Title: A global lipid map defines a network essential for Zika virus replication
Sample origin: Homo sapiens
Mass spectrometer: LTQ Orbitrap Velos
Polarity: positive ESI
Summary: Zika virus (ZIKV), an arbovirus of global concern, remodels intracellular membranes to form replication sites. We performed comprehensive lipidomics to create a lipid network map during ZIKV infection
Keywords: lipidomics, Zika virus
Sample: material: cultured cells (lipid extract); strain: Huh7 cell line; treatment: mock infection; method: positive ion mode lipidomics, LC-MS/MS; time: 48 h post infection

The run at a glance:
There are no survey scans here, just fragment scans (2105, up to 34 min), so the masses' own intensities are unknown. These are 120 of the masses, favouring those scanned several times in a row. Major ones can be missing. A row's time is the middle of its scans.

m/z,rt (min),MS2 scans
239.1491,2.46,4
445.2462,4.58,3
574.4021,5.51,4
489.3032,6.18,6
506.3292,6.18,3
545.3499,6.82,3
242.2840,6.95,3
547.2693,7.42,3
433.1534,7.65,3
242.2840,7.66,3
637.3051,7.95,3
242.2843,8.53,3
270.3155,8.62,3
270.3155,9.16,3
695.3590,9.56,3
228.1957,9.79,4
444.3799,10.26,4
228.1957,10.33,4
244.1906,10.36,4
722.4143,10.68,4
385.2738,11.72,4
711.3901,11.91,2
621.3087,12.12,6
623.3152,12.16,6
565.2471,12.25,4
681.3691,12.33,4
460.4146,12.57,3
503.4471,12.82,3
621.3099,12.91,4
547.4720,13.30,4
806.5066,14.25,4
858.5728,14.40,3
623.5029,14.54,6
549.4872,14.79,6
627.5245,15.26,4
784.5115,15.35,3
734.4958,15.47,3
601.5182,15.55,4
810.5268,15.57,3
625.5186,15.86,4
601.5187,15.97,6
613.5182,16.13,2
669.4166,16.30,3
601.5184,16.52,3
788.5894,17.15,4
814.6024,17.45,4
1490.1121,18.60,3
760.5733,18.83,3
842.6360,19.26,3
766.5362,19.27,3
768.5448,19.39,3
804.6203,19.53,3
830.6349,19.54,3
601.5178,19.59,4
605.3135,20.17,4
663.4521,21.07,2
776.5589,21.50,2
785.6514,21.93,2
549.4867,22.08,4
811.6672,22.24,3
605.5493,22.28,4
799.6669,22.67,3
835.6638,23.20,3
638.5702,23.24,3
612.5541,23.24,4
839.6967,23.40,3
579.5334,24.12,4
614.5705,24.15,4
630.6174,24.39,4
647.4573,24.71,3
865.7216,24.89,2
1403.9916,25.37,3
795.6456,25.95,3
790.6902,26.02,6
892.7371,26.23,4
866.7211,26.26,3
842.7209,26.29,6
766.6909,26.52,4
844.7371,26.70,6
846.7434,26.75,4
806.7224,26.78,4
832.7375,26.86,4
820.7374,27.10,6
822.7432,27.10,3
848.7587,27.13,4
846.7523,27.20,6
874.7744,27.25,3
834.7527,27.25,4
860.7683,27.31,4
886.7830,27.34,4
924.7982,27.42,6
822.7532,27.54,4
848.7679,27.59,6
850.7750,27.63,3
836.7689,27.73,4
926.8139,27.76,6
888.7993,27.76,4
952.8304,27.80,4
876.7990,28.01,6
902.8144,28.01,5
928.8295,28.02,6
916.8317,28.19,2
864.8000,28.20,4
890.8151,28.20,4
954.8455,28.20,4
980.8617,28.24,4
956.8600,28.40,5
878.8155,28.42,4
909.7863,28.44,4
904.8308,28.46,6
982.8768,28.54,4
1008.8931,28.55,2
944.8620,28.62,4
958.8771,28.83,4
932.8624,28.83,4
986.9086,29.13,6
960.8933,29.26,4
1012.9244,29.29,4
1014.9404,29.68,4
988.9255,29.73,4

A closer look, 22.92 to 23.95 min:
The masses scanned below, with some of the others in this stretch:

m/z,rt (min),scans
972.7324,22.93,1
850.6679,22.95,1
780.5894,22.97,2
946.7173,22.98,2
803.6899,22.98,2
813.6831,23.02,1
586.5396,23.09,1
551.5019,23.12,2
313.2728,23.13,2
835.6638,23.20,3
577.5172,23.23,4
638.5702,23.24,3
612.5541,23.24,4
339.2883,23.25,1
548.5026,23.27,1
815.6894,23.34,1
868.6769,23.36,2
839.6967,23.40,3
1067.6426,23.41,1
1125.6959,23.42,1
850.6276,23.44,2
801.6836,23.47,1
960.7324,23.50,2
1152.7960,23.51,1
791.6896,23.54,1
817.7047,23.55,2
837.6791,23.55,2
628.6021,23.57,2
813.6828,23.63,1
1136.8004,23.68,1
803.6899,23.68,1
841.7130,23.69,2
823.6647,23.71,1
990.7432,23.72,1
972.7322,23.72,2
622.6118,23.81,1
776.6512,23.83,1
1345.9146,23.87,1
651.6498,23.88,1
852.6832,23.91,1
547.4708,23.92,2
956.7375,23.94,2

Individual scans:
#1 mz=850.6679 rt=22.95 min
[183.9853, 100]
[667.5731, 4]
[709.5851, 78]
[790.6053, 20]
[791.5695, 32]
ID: Tentative composition C50H93NO7P+. A better scan would help confirm this.

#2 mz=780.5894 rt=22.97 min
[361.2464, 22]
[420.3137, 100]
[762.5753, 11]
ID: Ion formula C45H83NO7P+; adduct and structure open. (p = 0.97) Likely class: Glycerophospholipids. A better scan would help confirm this.

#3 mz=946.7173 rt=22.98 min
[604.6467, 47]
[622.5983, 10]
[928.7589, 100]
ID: Ion formula C52H100NO13+; adduct and structure open. A better scan would help confirm this. Much of the strong signal is not assigned to this ion.

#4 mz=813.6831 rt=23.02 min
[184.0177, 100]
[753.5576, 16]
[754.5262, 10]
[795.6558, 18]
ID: Tentative composition C47H94N2O6P+. A better scan would help confirm this.

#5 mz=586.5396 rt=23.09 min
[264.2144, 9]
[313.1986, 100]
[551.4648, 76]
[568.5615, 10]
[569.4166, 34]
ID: Tentative composition C35H72NO5+. A better scan would help confirm this. Much of the strong signal is not assigned to this ion.

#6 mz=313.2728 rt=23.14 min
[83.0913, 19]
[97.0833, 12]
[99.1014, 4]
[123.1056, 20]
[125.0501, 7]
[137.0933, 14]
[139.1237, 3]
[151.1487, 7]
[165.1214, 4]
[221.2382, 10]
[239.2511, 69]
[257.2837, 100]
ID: Tentative composition C19H37O3+. Much of the strong signal is not assigned to this ion.

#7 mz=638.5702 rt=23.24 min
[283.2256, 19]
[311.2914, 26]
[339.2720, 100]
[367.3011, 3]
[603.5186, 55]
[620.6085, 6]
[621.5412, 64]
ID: Tentative composition C39H76NO5+.

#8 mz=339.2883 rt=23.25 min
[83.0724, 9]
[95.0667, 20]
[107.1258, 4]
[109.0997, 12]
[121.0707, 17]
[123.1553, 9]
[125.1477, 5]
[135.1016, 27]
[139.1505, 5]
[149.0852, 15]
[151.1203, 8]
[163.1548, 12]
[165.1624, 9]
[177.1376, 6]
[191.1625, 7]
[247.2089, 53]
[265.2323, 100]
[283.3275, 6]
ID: Ion formula C21H39O3+; adduct and structure open. A better scan would help confirm this. Much of the strong signal is not assigned to this ion.

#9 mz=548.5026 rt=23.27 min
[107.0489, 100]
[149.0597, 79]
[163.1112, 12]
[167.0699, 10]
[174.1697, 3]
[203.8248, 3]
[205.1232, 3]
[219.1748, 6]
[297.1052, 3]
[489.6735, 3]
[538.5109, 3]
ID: [M+NH4]+ of C35H62O3; probably Irganox 1076, CCCCCCCCCCCCCCCCCCOC(=O)CCc1cc(C(C)(C)C)c(O)c(C(C)(C)C)c1 or a near isomer. (p = 0.80).
Peak formulas, by exact mass:
107.0489 C7H7O+
149.0597 C9H9O2+
163.1112 C11H15O+
167.0699 C9H11O3+
219.1748 C15H23O+

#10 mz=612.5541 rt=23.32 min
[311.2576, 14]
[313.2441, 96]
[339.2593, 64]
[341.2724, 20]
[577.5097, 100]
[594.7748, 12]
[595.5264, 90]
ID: Tentative composition C37H74NO5+. A better scan would help confirm this.

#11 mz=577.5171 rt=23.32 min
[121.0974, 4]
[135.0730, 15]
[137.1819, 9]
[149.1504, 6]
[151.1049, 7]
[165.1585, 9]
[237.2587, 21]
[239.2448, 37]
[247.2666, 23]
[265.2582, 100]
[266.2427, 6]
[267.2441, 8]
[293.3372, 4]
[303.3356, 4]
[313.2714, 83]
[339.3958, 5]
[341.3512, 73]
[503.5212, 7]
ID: Tentative composition C37H69O4+.

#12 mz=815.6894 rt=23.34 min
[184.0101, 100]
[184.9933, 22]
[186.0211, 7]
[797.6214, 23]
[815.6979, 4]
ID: Tentative composition C47H94N2O6P+. The selected precursor is its M+2 isotope peak.

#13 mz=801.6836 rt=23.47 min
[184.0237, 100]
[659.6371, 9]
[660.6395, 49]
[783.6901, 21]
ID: Tentative composition C46H94N2O6P+.

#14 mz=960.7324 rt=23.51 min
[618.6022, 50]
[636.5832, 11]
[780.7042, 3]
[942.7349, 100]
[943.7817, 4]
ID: Tentative composition C53H102NO13+.

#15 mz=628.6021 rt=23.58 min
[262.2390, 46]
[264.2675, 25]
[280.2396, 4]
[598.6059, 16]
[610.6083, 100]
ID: Ion formula C42H78NO2+; adduct and structure open. A better scan would help confirm this. Much of the strong signal is not assigned to this ion.

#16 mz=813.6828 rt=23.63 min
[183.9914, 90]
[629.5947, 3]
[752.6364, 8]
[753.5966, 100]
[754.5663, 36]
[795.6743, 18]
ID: Tentative composition C47H94N2O6P+. A better scan would help confirm this.

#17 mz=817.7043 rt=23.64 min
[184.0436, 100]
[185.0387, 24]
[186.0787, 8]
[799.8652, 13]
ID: Tentatively the lipid SM 42:1;O2 (C47H95N2O6P, [M+H]+). The selected precursor is its M+2 isotope peak. (p = 0.55)

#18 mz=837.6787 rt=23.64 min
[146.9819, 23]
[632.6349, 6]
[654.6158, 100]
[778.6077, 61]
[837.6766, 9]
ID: Likely the lipid SM 42:1;O2 (C47H95N2O6P, [M+Na]+). (p = 0.83).
Peak formulas, by exact mass:
146.9819 C2H5NaO4P+
632.6349 C42H82NO2+
778.6077 C44H86NNaO6P+
837.6766 C47H95N2NaO6P+ (precursor)

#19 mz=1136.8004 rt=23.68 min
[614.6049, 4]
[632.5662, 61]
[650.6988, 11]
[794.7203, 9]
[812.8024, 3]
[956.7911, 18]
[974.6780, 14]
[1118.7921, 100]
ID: Ion C60H114NO18+, likely [M+H]+ of C60H113NO18; structure open. (p = 0.73).
Chance of each structure for C60H113NO18 [M+H]+:
CCCCCCCCCCCCCC=CC(O)C(COC1OC(CO)C(OC2OC(CO)C(OC3OC(CO)C(O)C(O)C3O)C(O)C2O)C(O)C1O)NC(=O)CCCCCCCCCCCCCCCCCCCCCCC 0.29
CCCCCCCCCCCCCC=CC(O)C(COC1OC(CO)C(O)C(OC2OC(CO)C(O)C(O)C2O)C1OC1OC(CO)C(O)C(O)C1O)NC(=O)CCCCCCCCCCCCCCCCCCCCCCC 0.10
iGb3Cer d18:1/24:0, CCCCCCCCCCCCCC=CC(O)C(COC1OC(CO)C(OC2OC(CO)C(O)C(OC3OC(CO)C(O)C(O)C3O)C2O)C(O)C1O)NC(=O)CCCCCCCCCCCCCCCCCCCCCCC 0.07
CCCCCCCCCCCCCC=CC(O)C(COC1OC(COC2OC(CO)C(OC3OC(CO)C(O)C(O)C3O)C(O)C2O)C(O)C(O)C1O)NC(=O)CCCCCCCCCCCCCCCCCCCCCCC 0.06
none of these 0.48
Peak formulas, by exact mass:
794.7203 C49H96NO6+
956.7911 C59H106NO8+
974.6780 C52H96NO15+
1118.7921 C60H112NO17+

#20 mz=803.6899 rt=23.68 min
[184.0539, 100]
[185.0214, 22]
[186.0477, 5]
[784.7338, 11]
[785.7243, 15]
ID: Tentative composition C46H94N2O6P+. The selected precursor is its M+2 isotope peak.

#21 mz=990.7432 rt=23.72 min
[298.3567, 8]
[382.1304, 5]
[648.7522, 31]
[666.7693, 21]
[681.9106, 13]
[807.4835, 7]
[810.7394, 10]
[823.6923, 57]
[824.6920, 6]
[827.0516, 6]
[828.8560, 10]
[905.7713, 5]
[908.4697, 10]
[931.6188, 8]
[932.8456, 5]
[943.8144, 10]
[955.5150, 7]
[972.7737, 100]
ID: Tentative composition C54H104NO14+. This ion alone may not settle the call.

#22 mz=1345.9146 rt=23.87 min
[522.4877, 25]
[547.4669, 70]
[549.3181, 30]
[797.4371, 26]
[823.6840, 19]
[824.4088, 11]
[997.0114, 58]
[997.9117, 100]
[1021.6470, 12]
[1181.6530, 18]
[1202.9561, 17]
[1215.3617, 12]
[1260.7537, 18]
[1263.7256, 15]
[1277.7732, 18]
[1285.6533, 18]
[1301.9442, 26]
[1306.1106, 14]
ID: Tentatively the lipid CL 64:4 (C73H134O17P2, [M+H]+).

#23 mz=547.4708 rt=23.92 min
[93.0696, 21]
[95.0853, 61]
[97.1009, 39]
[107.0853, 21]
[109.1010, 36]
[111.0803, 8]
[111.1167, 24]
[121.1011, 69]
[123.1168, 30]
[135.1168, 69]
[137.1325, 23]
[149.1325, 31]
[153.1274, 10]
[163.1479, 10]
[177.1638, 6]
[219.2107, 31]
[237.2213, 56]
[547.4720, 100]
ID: Ion formula C35H63O4+; adduct and structure open. (p = 0.97).
Peak formulas, by exact mass:
93.0696 C7H9+
95.0853 C7H11+
97.1009 C7H13+
107.0853 C8H11+
109.1010 C8H13+
111.0803 C7H11O+
111.1167 C8H15+
121.1011 C9H13+
123.1168 C9H15+
135.1168 C10H15+
137.1325 C10H17+
149.1325 C11H17+
153.1274 C10H17O+
163.1479 C12H19+
177.1638 C13H21+
219.2107 C16H27+
237.2213 C16H29O+
547.4720 C35H63O4+ (precursor)

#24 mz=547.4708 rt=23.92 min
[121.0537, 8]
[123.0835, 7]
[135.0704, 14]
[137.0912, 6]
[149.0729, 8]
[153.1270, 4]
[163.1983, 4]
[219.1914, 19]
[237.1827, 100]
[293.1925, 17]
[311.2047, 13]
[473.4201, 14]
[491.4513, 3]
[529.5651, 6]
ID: Ion formula C35H63O4+; adduct and structure open. A better scan would help confirm this.

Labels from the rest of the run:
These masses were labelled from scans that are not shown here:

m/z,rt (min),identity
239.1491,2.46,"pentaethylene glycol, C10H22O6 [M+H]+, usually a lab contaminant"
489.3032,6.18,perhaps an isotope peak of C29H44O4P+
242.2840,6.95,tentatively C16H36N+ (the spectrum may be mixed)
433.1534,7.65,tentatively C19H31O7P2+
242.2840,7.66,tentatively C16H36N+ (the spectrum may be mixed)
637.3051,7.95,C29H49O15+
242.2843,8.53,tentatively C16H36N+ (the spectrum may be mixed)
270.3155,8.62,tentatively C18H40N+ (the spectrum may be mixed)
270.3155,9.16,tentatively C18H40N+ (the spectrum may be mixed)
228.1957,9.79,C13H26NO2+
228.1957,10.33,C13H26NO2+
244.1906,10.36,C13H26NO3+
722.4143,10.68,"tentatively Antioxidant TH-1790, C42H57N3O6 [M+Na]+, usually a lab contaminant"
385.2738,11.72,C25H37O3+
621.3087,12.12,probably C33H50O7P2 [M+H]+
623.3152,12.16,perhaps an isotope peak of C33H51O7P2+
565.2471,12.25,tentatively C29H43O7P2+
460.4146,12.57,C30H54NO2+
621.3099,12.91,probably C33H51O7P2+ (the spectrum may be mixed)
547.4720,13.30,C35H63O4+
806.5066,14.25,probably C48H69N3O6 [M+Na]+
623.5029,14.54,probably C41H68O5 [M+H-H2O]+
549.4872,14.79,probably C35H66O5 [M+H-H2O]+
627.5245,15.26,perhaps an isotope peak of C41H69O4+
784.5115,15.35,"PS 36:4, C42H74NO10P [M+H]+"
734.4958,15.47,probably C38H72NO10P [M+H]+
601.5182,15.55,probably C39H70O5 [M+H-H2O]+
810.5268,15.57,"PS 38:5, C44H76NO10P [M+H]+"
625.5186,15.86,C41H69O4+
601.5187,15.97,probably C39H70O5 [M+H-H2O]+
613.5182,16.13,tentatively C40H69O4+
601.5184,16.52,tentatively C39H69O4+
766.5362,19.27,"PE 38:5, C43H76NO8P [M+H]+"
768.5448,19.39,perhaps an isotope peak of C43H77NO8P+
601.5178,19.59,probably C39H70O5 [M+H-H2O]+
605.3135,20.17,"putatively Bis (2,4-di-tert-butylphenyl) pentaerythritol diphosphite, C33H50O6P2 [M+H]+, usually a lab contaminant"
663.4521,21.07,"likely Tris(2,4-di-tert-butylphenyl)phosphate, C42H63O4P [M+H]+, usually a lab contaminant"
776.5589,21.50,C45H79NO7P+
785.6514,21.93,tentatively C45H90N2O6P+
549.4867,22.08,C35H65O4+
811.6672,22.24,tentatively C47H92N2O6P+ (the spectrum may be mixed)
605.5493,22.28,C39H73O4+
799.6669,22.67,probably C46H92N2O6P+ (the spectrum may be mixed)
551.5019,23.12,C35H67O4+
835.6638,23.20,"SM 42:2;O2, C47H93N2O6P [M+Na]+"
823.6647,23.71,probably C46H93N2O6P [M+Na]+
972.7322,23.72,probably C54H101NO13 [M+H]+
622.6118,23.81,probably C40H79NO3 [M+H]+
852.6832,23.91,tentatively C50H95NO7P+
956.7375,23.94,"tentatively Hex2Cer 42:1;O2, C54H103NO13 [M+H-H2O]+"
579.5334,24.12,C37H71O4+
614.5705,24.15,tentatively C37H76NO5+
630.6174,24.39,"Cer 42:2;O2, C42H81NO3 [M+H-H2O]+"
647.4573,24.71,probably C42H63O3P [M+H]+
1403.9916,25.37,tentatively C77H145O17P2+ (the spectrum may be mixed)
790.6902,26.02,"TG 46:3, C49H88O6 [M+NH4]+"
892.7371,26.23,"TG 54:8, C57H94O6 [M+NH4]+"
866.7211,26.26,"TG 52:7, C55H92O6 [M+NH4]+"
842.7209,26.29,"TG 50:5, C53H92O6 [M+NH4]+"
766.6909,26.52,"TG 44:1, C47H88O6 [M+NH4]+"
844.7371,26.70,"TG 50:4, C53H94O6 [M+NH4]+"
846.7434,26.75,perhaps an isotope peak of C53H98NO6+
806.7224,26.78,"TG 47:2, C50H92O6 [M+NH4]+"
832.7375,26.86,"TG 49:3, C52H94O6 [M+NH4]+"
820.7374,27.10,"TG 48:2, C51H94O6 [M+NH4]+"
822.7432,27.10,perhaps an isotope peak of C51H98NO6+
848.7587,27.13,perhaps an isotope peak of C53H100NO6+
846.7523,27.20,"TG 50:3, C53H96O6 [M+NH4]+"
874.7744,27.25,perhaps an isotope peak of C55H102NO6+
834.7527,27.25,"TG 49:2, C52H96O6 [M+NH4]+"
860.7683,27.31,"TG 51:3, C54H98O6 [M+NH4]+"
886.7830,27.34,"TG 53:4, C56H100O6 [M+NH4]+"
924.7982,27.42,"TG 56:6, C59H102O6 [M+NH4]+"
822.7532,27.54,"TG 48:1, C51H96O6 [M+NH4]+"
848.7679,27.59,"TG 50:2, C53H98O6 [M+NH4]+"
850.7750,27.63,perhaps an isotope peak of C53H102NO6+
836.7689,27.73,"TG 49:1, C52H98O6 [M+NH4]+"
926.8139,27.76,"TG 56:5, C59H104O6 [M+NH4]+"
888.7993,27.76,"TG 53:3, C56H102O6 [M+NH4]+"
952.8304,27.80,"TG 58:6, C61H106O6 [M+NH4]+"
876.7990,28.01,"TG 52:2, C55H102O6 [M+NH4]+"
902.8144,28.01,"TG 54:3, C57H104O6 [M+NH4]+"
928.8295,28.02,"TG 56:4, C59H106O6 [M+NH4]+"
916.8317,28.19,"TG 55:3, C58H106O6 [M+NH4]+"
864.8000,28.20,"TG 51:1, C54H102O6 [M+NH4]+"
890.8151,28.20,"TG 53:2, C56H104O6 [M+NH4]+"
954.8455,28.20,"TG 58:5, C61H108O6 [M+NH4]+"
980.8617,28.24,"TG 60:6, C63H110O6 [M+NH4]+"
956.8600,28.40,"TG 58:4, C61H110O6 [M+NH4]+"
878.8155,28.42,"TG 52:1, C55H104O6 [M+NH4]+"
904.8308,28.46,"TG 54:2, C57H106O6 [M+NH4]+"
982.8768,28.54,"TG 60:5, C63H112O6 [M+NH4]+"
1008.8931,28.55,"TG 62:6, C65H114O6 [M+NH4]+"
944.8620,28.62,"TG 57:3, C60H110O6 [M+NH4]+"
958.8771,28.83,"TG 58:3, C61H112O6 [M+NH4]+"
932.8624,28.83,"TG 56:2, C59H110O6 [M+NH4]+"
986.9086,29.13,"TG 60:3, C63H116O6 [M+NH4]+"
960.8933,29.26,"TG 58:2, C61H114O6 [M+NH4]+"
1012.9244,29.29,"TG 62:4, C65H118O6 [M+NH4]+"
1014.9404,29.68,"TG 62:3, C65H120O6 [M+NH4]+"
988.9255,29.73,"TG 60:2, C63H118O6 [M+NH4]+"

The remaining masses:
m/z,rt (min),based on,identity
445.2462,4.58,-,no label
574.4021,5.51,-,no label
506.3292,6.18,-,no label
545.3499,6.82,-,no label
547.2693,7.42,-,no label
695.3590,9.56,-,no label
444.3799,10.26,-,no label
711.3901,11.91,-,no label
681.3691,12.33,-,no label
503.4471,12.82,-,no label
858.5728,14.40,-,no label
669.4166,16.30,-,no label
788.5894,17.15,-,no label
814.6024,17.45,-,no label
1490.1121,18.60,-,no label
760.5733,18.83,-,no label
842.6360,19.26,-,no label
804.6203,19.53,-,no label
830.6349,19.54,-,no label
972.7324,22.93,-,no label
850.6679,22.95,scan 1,tentatively C50H93NO7P+
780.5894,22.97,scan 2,probably C45H83NO7P+
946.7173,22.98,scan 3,probably C52H100NO13+ (the spectrum may be mixed)
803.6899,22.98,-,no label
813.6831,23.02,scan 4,tentatively C47H94N2O6P+
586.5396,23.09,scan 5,tentatively C35H72NO5+ (the spectrum may be mixed)
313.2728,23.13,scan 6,tentatively C19H37O3+ (the spectrum may be mixed)
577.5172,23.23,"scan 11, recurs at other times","tentatively C37H69O4+ (perhaps background, or a peak's tail)"
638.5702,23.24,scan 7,tentatively C39H76NO5+
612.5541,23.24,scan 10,tentatively C37H74NO5+
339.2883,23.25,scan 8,probably C21H39O3+ (the spectrum may be mixed)
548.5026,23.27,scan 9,"likely Irganox 1076 or an isomer, C35H62O3 [M+NH4]+, usually a lab contaminant"
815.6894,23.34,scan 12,perhaps an isotope peak of C47H94N2O6P+
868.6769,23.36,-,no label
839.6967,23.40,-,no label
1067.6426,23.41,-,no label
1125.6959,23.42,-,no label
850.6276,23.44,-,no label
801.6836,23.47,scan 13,tentatively C46H94N2O6P+
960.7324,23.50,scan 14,tentatively C53H102NO13+
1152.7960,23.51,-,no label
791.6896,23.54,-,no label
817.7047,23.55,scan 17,perhaps an isotope peak of C47H96N2O6P+
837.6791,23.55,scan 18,"likely SM 42:1;O2, C47H95N2O6P [M+Na]+"
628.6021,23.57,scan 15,probably C42H78NO2+ (the spectrum may be mixed)
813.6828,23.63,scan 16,tentatively C47H94N2O6P+
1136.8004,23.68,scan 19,probably C60H113NO18 [M+H]+
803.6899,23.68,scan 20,perhaps an isotope peak of C46H94N2O6P+
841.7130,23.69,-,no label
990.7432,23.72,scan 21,tentatively C54H104NO14+
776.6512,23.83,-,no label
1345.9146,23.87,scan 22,"tentatively CL 64:4, C73H134O17P2 [M+H]+"
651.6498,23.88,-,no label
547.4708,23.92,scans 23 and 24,C35H63O4+
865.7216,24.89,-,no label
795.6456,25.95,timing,probably [M+Na]+ of the molecule that gives 790.6902 (TG 46:3)
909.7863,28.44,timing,probably [M+Na]+ of the molecule that gives 904.8308 (TG 54:2)

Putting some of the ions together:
- At 26.02 min, 2 masses probably come from one molecule, TG 46:3 (C49H88O6): 790.6902 [M+NH4]+ and 795.6456 [M+Na]+.
- At 28.46 min, 2 masses probably come from one molecule, TG 54:2 (C57H106O6): 904.8308 [M+NH4]+ and 909.7863 [M+Na]+.